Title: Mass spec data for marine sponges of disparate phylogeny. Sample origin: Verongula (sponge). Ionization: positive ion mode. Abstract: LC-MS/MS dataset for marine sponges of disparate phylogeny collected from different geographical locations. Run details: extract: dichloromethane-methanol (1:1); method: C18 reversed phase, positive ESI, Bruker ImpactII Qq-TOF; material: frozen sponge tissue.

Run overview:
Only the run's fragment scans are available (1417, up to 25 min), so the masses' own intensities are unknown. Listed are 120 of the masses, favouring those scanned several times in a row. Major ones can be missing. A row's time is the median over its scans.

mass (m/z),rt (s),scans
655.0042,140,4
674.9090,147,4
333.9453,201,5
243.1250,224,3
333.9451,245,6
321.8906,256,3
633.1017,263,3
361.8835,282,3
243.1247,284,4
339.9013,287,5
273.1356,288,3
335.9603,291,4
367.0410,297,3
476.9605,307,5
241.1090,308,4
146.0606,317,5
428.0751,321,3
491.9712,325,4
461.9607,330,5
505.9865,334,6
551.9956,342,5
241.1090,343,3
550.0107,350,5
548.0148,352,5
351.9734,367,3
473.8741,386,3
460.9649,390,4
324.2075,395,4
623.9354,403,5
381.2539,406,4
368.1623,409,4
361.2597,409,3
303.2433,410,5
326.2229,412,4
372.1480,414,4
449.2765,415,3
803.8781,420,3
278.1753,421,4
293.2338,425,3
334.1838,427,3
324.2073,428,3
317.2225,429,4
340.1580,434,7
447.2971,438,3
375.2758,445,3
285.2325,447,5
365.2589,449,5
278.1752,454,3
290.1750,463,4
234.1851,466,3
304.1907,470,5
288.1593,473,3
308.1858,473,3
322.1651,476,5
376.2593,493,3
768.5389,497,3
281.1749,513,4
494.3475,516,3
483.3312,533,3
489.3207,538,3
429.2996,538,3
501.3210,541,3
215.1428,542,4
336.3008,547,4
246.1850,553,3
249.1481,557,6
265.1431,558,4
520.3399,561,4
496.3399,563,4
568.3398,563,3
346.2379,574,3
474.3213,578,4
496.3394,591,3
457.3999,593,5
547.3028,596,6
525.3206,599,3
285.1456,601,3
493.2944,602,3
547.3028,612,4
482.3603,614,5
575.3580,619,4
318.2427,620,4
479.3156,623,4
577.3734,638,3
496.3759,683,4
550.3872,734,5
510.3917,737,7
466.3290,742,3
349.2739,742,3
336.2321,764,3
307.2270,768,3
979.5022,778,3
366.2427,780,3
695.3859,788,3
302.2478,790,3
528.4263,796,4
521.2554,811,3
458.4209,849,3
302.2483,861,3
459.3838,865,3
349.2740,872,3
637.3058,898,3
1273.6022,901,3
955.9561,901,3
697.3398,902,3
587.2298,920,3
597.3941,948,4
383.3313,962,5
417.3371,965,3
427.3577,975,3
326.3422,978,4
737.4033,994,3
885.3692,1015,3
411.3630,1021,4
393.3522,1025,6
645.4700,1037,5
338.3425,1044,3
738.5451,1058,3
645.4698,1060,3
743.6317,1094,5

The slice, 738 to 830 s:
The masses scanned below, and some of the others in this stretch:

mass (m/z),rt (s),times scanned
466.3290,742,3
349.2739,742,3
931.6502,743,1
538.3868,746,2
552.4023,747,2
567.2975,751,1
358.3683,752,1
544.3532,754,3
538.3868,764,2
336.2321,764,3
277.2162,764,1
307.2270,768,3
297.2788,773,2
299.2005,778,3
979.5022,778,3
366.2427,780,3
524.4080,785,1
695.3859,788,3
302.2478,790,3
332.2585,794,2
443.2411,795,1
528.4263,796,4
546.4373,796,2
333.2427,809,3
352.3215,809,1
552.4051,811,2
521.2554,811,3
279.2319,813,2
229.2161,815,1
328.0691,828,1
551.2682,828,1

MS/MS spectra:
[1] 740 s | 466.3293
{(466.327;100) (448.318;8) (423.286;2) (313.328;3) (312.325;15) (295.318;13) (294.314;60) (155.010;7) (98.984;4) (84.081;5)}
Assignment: Ion formula C23H49NO6P+; adduct and structure open. (p = 1.00). Likely class: Glycerophospholipids.
Peaks:
- 84.081 = C5H10N+
- 98.984 = H4O4P+
- 155.010 = C3H8O5P+
- 294.314 = C20H40N+
- 312.325 = C20H42NO+
- 448.318 = C23H47NO5P+ (loss of H2O)
- 466.327 = C23H49NO6P+ precursor

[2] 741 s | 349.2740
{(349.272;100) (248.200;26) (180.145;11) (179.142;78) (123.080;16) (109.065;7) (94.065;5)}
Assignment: Likely formula C22H36O3 ([M+H]+, ion C22H37O3+). This scan alone may not settle the call. (p = 0.79).
Peaks:
- 109.065 = C7H9O+
- 123.080 = C8H11O+
- 179.142 = C12H19O+
- 349.272 = C22H37O3+ precursor
Structure candidates for C22H36O3 [M+H]+, most likely first:
- 12,15-Epoxy-13,14-dimethyleicosa-10,12,14-trienoic acid, CCCCCc1oc(C=CCCCCCCCCC(=O)O)c(C)c1C (42%)
- something else (58%)

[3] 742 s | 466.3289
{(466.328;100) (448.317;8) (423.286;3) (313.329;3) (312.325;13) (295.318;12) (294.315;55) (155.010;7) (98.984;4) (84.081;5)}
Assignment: Ion formula C23H49NO6P+; adduct and structure open. (p = 1.00). Likely class: Glycerophospholipids.
Peaks:
- 84.081 = C5H10N+
- 98.984 = H4O4P+
- 155.010 = C3H8O5P+
- 294.315 = C20H40N+
- 312.325 = C20H42NO+
- 423.286 = C21H44O6P+ (loss of C2H5N)
- 448.317 = C23H47NO5P+ (loss of H2O)
- 466.328 = C23H49NO6P+ precursor

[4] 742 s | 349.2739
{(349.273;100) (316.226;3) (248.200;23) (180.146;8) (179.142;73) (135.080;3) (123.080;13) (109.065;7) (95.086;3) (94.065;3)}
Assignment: [M+H]+ of C22H36O3; a weak lead is 12,15-Epoxy-13,14-dimethyleicosa-10,12,14-trienoic acid, CCCCCc1oc(C=CCCCCCCCCC(=O)O)c(C)c1C or something close to it. (p = 0.51).
Peaks:
- 95.086 = C7H11+
- 109.065 = C7H9O+
- 123.080 = C8H11O+
- 135.080 = C9H11O+
- 179.142 = C12H19O+
- 349.273 = C22H37O3+ precursor
Structure candidates for C22H36O3 [M+H]+, most likely first:
- 12,15-Epoxy-13,14-dimethyleicosa-10,12,14-trienoic acid, CCCCCc1oc(C=CCCCCCCCCC(=O)O)c(C)c1C (31%)
- 10-(4-octylfuran-3-yl)dec-8-enoic acid, CCCCCCCCc1cocc1CC=CCCCCCCC(=O)O (4%)
- something else (65%)

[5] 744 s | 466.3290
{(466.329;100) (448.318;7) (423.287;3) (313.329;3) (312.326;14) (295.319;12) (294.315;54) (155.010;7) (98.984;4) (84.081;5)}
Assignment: Ion formula C23H49NO6P+; adduct and structure open. (p = 1.00). Likely class: Glycerophospholipids.
Peaks:
- 84.081 = C5H10N+
- 98.984 = H4O4P+
- 155.010 = C3H8O5P+
- 294.315 = C20H40N+
- 312.326 = C20H42NO+
- 423.287 = C21H44O6P+ (loss of C2H5N)
- 448.318 = C23H47NO5P+ (loss of H2O)
- 466.329 = C23H49NO6P+ precursor

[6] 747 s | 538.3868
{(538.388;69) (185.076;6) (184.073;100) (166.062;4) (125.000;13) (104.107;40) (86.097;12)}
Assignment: Level 3: LPC 19:0 | C27H56NO7P | [M+H]+.
Peaks:
- 86.097 = C5H12N+
- 104.107 = C5H14NO+
- 125.000 = C2H6O4P+
- 184.073 = C5H15NO4P+
- 538.388 = C27H57NO7P+ precursor

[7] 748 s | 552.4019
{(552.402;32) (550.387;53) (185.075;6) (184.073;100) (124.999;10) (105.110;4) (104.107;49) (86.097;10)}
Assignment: lysophosphatidylcholine; LPC 20:0; C28H58NO7P; [M+H]+. Branching and the place of the chain on the backbone are not determined.
Peaks:
- 86.097 = C5H12N+
- 104.107 = C5H14NO+
- 124.999 = C2H6O4P+
- 184.073 = C5H15NO4P+
- 552.402 = C28H59NO7P+ precursor

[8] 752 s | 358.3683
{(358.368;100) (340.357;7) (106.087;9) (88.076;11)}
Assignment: Ion formula C22H48NO2+; adduct and structure open. (p = 1.00).
Peaks:
- 340.357 = C22H46NO+ (loss of H2O)
- 358.368 = C22H48NO2+ precursor

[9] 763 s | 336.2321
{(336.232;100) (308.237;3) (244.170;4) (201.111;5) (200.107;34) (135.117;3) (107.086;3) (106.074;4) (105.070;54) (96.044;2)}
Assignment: Likely formula C23H29NO ([M+H]+, ion C23H30NO+). (p = 0.91).
Peaks:
- 96.044 = C5H6NO+
- 105.070 = C8H9+
- 107.086 = C8H11+
- 135.117 = C10H15+
- 200.107 = C13H14NO+
- 244.170 = C16H22NO+ (loss of C7H8)
- 308.237 = C22H30N+ (loss of CO)
- 336.232 = C23H30NO+ precursor
Structure candidates for C23H29NO [M+H]+, most likely first:
- C=C1CCCC2(C)CC3C(=C(C)C(=O)N3CCc3ccccc3)CC12 (in silico) (8%)
- C=C1C=CCC(C)(C)C1CCC1=CCN(CCc2ccccc2)C1=O (in silico) (4%)
- something else (88%)

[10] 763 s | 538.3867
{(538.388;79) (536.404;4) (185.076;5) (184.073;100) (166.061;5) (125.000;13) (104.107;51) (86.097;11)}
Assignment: lysophosphatidylcholine; LPC 19:0; C27H56NO7P; [M+H]+.
Peaks:
- 86.097 = C5H12N+
- 104.107 = C5H14NO+
- 125.000 = C2H6O4P+
- 184.073 = C5H15NO4P+
- 538.388 = C27H57NO7P+ precursor

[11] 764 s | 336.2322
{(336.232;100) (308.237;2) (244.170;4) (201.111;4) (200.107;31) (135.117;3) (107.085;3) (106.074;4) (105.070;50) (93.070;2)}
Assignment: Likely formula C23H29NO ([M+H]+, ion C23H30NO+). (p = 0.91).
Peaks:
- 93.070 = C7H9+
- 105.070 = C8H9+
- 107.085 = C8H11+
- 135.117 = C10H15+
- 200.107 = C13H14NO+
- 244.170 = C16H22NO+ (loss of C7H8)
- 308.237 = C22H30N+ (loss of CO)
- 336.232 = C23H30NO+ precursor
Structure candidates for C23H29NO [M+H]+, most likely first:
- C=C1CCCC2(C)CC3C(=C(C)C(=O)N3CCc3ccccc3)CC12 (in silico) (8%)
- C=C1C=CCC(C)(C)C1CCC1=CCN(CCc2ccccc2)C1=O (in silico) (4%)
- something else (88%)

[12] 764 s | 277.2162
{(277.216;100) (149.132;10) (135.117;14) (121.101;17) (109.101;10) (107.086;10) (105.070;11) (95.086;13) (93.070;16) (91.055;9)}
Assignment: C18H30O3, seen as [M+H-H2O]+: FA 18:3;O. Belongs to fatty acid.
Peaks:
- 91.055 = C7H7+
- 93.070 = C7H9+
- 95.086 = C7H11+
- 105.070 = C8H9+
- 107.086 = C8H11+
- 109.101 = C8H13+
- 121.101 = C9H13+
- 135.117 = C10H15+
- 149.132 = C11H17+
- 277.216 = C18H29O2+ precursor

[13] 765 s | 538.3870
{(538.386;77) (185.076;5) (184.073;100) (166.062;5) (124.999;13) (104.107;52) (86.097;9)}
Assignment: Lipid: LPC 19:0 (C27H56NO7P, [M+H]+).
Peaks:
- 86.097 = C5H12N+
- 104.107 = C5H14NO+
- 124.999 = C2H6O4P+
- 166.062 = C5H13NO3P+
- 184.073 = C5H15NO4P+
- 538.386 = C27H57NO7P+ precursor

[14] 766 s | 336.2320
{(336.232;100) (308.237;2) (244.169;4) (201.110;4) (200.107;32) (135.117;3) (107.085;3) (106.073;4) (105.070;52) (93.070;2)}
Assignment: Likely formula C23H29NO ([M+H]+, ion C23H30NO+). (p = 0.91).
Peaks:
- 93.070 = C7H9+
- 105.070 = C8H9+
- 107.085 = C8H11+
- 135.117 = C10H15+
- 200.107 = C13H14NO+
- 244.169 = C16H22NO+ (loss of C7H8)
- 308.237 = C22H30N+ (loss of CO)
- 336.232 = C23H30NO+ precursor
Structure candidates for C23H29NO [M+H]+, most likely first:
- C=C1CCCC2(C)CC3C(=C(C)C(=O)N3CCc3ccccc3)CC12 (in silico) (8%)
- C=C1C=CCC(C)(C)C1CCC1=CCN(CCc2ccccc2)C1=O (in silico) (4%)
- something else (88%)

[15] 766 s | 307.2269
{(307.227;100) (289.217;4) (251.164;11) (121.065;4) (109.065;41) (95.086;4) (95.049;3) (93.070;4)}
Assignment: Ion formula C19H31O3+; adduct and structure open. (p = 0.99).
Peaks:
- 93.070 = C7H9+
- 95.049 = C6H7O+
- 95.086 = C7H11+
- 109.065 = C7H9O+
- 121.065 = C8H9O+
- 251.164 = C15H23O3+ (loss of C4H8)
- 307.227 = C19H31O3+ precursor

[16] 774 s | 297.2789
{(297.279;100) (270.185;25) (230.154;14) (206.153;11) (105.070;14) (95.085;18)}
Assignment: Best ion formula, uncertain: C19H37O2+.

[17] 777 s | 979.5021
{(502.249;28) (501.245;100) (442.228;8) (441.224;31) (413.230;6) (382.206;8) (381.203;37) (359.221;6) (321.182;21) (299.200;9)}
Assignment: Ion formula C52H76NaO16+; adduct and structure open. (p = 0.96). Likely class: Prenol lipids.
Peaks:
- 299.200 = C20H27O2+
- 321.182 = C20H26NaO2+
- 359.221 = C22H31O4+
- 381.203 = C22H30NaO4+
- 413.230 = C23H34NaO5+
- 441.224 = C24H34NaO6+
- 501.245 = C26H38NaO8+

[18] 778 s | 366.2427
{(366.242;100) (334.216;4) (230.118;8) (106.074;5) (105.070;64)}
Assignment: Ion formula C24H32NO2+; adduct and structure open. (p = 0.98).
Peaks:
- 105.070 = C8H9+
- 230.118 = C14H16NO2+
- 334.216 = C23H28NO+ (loss of CH4O)
- 366.242 = C24H32NO2+ precursor

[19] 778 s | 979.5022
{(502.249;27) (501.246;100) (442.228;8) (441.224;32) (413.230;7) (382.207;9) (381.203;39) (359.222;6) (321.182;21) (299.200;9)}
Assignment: Ion formula C52H76NaO16+; adduct and structure open. (p = 0.96). Likely class: Prenol lipids.
Peaks:
- 299.200 = C20H27O2+
- 321.182 = C20H26NaO2+
- 359.222 = C22H31O4+
- 381.203 = C22H30NaO4+
- 413.230 = C23H34NaO5+
- 441.224 = C24H34NaO6+
- 501.246 = C26H38NaO8+

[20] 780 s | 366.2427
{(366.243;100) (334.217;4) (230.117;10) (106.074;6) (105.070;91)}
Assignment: Ion formula C24H32NO2+; adduct and structure open. (p = 0.98).
Peaks:
- 105.070 = C8H9+
- 230.117 = C14H16NO2+
- 334.217 = C23H28NO+ (loss of CH4O)
- 366.243 = C24H32NO2+ precursor

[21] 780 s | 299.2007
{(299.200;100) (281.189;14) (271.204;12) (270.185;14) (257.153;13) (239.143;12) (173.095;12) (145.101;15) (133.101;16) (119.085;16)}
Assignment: Ion formula C20H27O2+; adduct and structure open. (p = 0.99).
Peaks:
- 119.085 = C9H11+
- 133.101 = C10H13+
- 145.101 = C11H13+
- 173.095 = C12H13O+
- 239.143 = C17H19O+ (loss of C3H8O)
- 257.153 = C17H21O2+ (loss of C3H6)
- 281.189 = C20H25O+ (loss of H2O)
- 299.200 = C20H27O2+ precursor

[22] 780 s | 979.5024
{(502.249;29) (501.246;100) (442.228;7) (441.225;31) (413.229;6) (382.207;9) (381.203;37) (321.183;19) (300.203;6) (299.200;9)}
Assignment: Ion formula C52H76NaO16+; adduct and structure open. (p = 0.96). Likely class: Prenol lipids.
Peaks:
- 299.200 = C20H27O2+
- 321.183 = C20H26NaO2+
- 381.203 = C22H30NaO4+
- 413.229 = C23H34NaO5+
- 441.225 = C24H34NaO6+
- 501.246 = C26H38NaO8+

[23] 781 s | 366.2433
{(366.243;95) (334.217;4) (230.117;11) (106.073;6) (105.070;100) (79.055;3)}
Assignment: Ion formula C24H32NO2+; adduct and structure open. (p = 0.98).
Peaks:
- 105.070 = C8H9+
- 230.117 = C14H16NO2+
- 366.243 = C24H32NO2+ precursor

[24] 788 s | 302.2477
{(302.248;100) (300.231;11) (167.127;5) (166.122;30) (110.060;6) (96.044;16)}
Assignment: Ion formula C20H32NO+; adduct and structure open. (p = 0.99).
Peaks:
- 96.044 = C5H6NO+
- 110.060 = C6H8NO+
- 166.122 = C10H16NO+
- 302.248 = C20H32NO+ precursor

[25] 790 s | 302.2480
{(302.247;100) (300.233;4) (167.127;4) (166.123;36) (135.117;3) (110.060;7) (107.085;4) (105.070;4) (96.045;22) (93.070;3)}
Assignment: Ion formula C20H32NO+; adduct and structure open. (p = 1.00).
Peaks:
- 93.070 = C7H9+
- 96.045 = C5H6NO+
- 105.070 = C8H9+
- 107.085 = C8H11+
- 110.060 = C6H8NO+
- 135.117 = C10H15+
- 166.123 = C10H16NO+
- 302.247 = C20H32NO+ precursor

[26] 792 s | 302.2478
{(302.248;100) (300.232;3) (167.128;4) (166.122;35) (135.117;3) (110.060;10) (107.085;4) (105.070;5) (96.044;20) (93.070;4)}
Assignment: Ion formula C20H32NO+; adduct and structure open. (p = 1.00).
Peaks:
- 93.070 = C7H9+
- 96.044 = C5H6NO+
- 105.070 = C8H9+
- 107.085 = C8H11+
- 110.060 = C6H8NO+
- 135.117 = C10H15+
- 166.122 = C10H16NO+
- 302.248 = C20H32NO+ precursor

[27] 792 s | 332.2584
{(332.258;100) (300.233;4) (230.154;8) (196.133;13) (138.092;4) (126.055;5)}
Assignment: Ion formula C21H34NO2+; adduct and structure open. (p = 0.98).
Peaks:
- 126.055 = C6H8NO2+
- 138.092 = C8H12NO+
- 196.133 = C11H18NO2+
- 230.154 = C15H20NO+
- 300.233 = C20H30NO+ (loss of CH4O)
- 332.258 = C21H34NO2+ precursor
Structure candidates for C21H33NO2 [M+H]+, most likely first:
- CC12CCC(C(=O)NC3CC4CCC3(C)C4(C)C)(CC1=O)C2(C)C (38%)
- CC1(C)CC2CC(C)(CN2C(=O)C23CCC(C)(C(=O)C2)C3(C)C)C1 (7%)
- CON=C1C=C2CCC3C(CCC4(C)C(OC)CCC34)C2(C)CC1 (5%)
- something else (50%)

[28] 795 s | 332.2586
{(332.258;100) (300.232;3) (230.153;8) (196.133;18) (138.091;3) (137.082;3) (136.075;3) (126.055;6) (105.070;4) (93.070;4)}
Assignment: Likely formula C21H33NO2 ([M+H]+, ion C21H34NO2+). (p = 0.91).
Peaks:
- 93.070 = C7H9+
- 105.070 = C8H9+
- 126.055 = C6H8NO2+
- 136.075 = C8H10NO+
- 138.091 = C8H12NO+
- 196.133 = C11H18NO2+
- 230.153 = C15H20NO+
- 300.232 = C20H30NO+ (loss of CH4O)
- 332.258 = C21H34NO2+ precursor

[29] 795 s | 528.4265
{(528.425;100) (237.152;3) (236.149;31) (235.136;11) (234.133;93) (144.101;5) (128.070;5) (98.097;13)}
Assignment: Fragments are those of a lyso-DGTS or lyso-DGTA betaine lipid. Mass fits LDGTS 20:1, C30H57NO6, as [M+H]+.
Peaks:
- 98.097 = C6H12N+
- 128.070 = C6H10NO2+
- 144.101 = C7H14NO2+
- 234.133 = C10H20NO5+
- 236.149 = C10H22NO5+
- 528.425 = C30H58NO6+ precursor

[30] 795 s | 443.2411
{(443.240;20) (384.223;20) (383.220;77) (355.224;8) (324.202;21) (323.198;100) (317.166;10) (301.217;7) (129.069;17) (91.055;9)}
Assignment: Likely formula C24H36O6 ([M+Na]+, ion C24H36NaO6+). (p = 0.97).
Peaks:
- 91.055 = C7H7+
- 129.069 = C10H9+
- 301.217 = C20H29O2+
- 323.198 = C20H28NaO2+
- 355.224 = C21H32NaO3+ (loss of C3H4O3)
- 383.220 = C22H32NaO4+ (loss of C2H4O2)
- 443.240 = C24H36NaO6+ precursor

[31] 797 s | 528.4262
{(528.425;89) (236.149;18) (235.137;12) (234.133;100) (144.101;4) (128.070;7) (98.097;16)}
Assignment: Fragments are those of a lyso-DGTS or lyso-DGTA betaine lipid. Mass fits LDGTS 20:1, C30H57NO6, as [M+H]+.
Peaks:
- 98.097 = C6H12N+
- 128.070 = C6H10NO2+
- 144.101 = C7H14NO2+
- 234.133 = C10H20NO5+
- 236.149 = C10H22NO5+
- 528.425 = C30H58NO6+ precursor

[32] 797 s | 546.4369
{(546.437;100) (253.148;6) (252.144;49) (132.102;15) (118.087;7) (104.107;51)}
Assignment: Best ion formula, uncertain: C30H60NO7+. (p = 0.51).
Peaks:
- 104.107 = C5H14NO+
- 118.087 = C5H12NO2+
- 132.102 = C6H14NO2+
- 252.144 = C10H22NO6+
- 546.437 = C30H60NO7+ precursor
Structure candidates for C30H59NO7 [M+H]+, most likely first:
- CCCCCCCCCCCCCCCCCCCC(=O)OCC(O)COC(OCC[N+](C)(C)C)C(=O)[O-] (39%)
- something else (61%)

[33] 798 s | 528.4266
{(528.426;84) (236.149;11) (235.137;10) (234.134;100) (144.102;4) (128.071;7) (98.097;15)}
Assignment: Fragments are those of a lyso-DGTS or lyso-DGTA betaine lipid. Mass fits LDGTS 20:1, C30H57NO6, as [M+H]+.
Peaks:
- 98.097 = C6H12N+
- 128.071 = C6H10NO2+
- 144.102 = C7H14NO2+
- 234.134 = C10H20NO5+
- 236.149 = C10H22NO5+
- 528.426 = C30H58NO6+ precursor

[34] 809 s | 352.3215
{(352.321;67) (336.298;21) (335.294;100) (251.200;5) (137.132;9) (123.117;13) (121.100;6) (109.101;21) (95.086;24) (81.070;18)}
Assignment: Ion formula C22H42NO2+; adduct and structure open. (p = 0.99).
Peaks:
- 81.070 = C6H9+
- 95.086 = C7H11+
- 109.101 = C8H13+
- 121.100 = C9H13+
- 123.117 = C9H15+
- 137.132 = C10H17+
- 251.200 = C16H27O2+
- 335.294 = C22H39O2+ (loss of NH3)
- 352.321 = C22H42NO2+ precursor

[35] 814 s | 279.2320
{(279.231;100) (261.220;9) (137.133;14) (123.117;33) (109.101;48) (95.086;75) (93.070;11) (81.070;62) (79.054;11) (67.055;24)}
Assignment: Ion formula C18H31O2+; adduct and structure open. (p = 1.00). Likely class: Fatty Acyls.
Peaks:
- 67.055 = C5H7+
- 79.054 = C6H7+
- 81.070 = C6H9+
- 93.070 = C7H9+
- 95.086 = C7H11+
- 109.101 = C8H13+
- 123.117 = C9H15+
- 137.133 = C10H17+
- 261.220 = C18H29O+ (loss of H2O)
- 279.231 = C18H31O2+ precursor

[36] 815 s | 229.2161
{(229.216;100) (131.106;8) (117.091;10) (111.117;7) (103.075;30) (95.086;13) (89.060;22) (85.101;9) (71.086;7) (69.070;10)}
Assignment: Likely formula C14H28O2 ([M+H]+, ion C14H29O2+). (p = 0.98). Likely class: Fatty Acyls.
Peaks:
- 69.070 = C5H9+
- 71.086 = C5H11+
- 85.101 = C6H13+
- 95.086 = C7H11+
- 103.075 = C5H11O2+
- 111.117 = C8H15+
- 117.091 = C6H13O2+
- 131.106 = C7H15O2+ (loss of C7H14)
- 229.216 = C14H29O2+ precursor
Structure candidates for C14H28O2 [M+H]+, most likely first:
- Ethyl dodecanoate, CCCCCCCCCCCC(=O)OCC (8%)
- Myristic acid, CCCCCCCCCCCCCC(=O)O (7%)
- something else (85%)

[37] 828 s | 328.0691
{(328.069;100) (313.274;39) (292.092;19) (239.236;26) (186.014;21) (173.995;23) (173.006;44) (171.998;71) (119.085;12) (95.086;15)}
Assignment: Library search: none. No formula scored well. Mass differences fit HCl to 292.092. Low-mass fragments fit 119.085 C9H11+, 95.086 C7H11+.

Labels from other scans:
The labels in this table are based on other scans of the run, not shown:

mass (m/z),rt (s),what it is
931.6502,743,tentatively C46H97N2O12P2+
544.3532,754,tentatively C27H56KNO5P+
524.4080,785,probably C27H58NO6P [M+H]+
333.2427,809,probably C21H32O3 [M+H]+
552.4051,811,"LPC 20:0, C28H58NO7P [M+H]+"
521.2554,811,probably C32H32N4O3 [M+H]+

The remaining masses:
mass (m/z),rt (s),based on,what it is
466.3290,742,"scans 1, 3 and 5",C23H49NO6P+
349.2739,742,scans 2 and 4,"tentatively 12,15-Epoxy-13,14-dimethyleicosa-10,12,14-trienoic acid or an isomer, C22H36O3 [M+H]+"
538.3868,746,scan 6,"LPC 19:0, C27H56NO7P [M+H]+"
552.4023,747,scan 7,"LPC 20:0, C28H58NO7P [M+H]+"
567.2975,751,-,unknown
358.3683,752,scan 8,C22H48NO2+
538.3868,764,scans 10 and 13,"LPC 19:0, C27H56NO7P [M+H]+"
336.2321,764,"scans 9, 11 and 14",probably C23H29NO [M+H]+
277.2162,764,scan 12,"putatively FA 18:3;O, C18H30O3 [M+H-H2O]+"
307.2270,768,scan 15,C19H31O3+
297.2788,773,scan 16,tentatively C19H37O2+
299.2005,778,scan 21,C20H27O2+
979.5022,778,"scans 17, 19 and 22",C52H76NaO16+
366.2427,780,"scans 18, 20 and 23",C24H32NO2+
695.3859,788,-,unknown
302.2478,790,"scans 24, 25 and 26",C20H32NO+
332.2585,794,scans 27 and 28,probably C21H33NO2 [M+H]+
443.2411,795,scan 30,probably C24H36O6 [M+Na]+
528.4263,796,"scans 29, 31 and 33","LDGTS 20:1, C30H57NO6 [M+H]+"
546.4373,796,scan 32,tentatively C30H60NO7+
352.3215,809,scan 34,C22H42NO2+
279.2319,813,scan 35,C18H31O2+
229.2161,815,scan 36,probably C14H28O2 [M+H]+
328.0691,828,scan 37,unknown
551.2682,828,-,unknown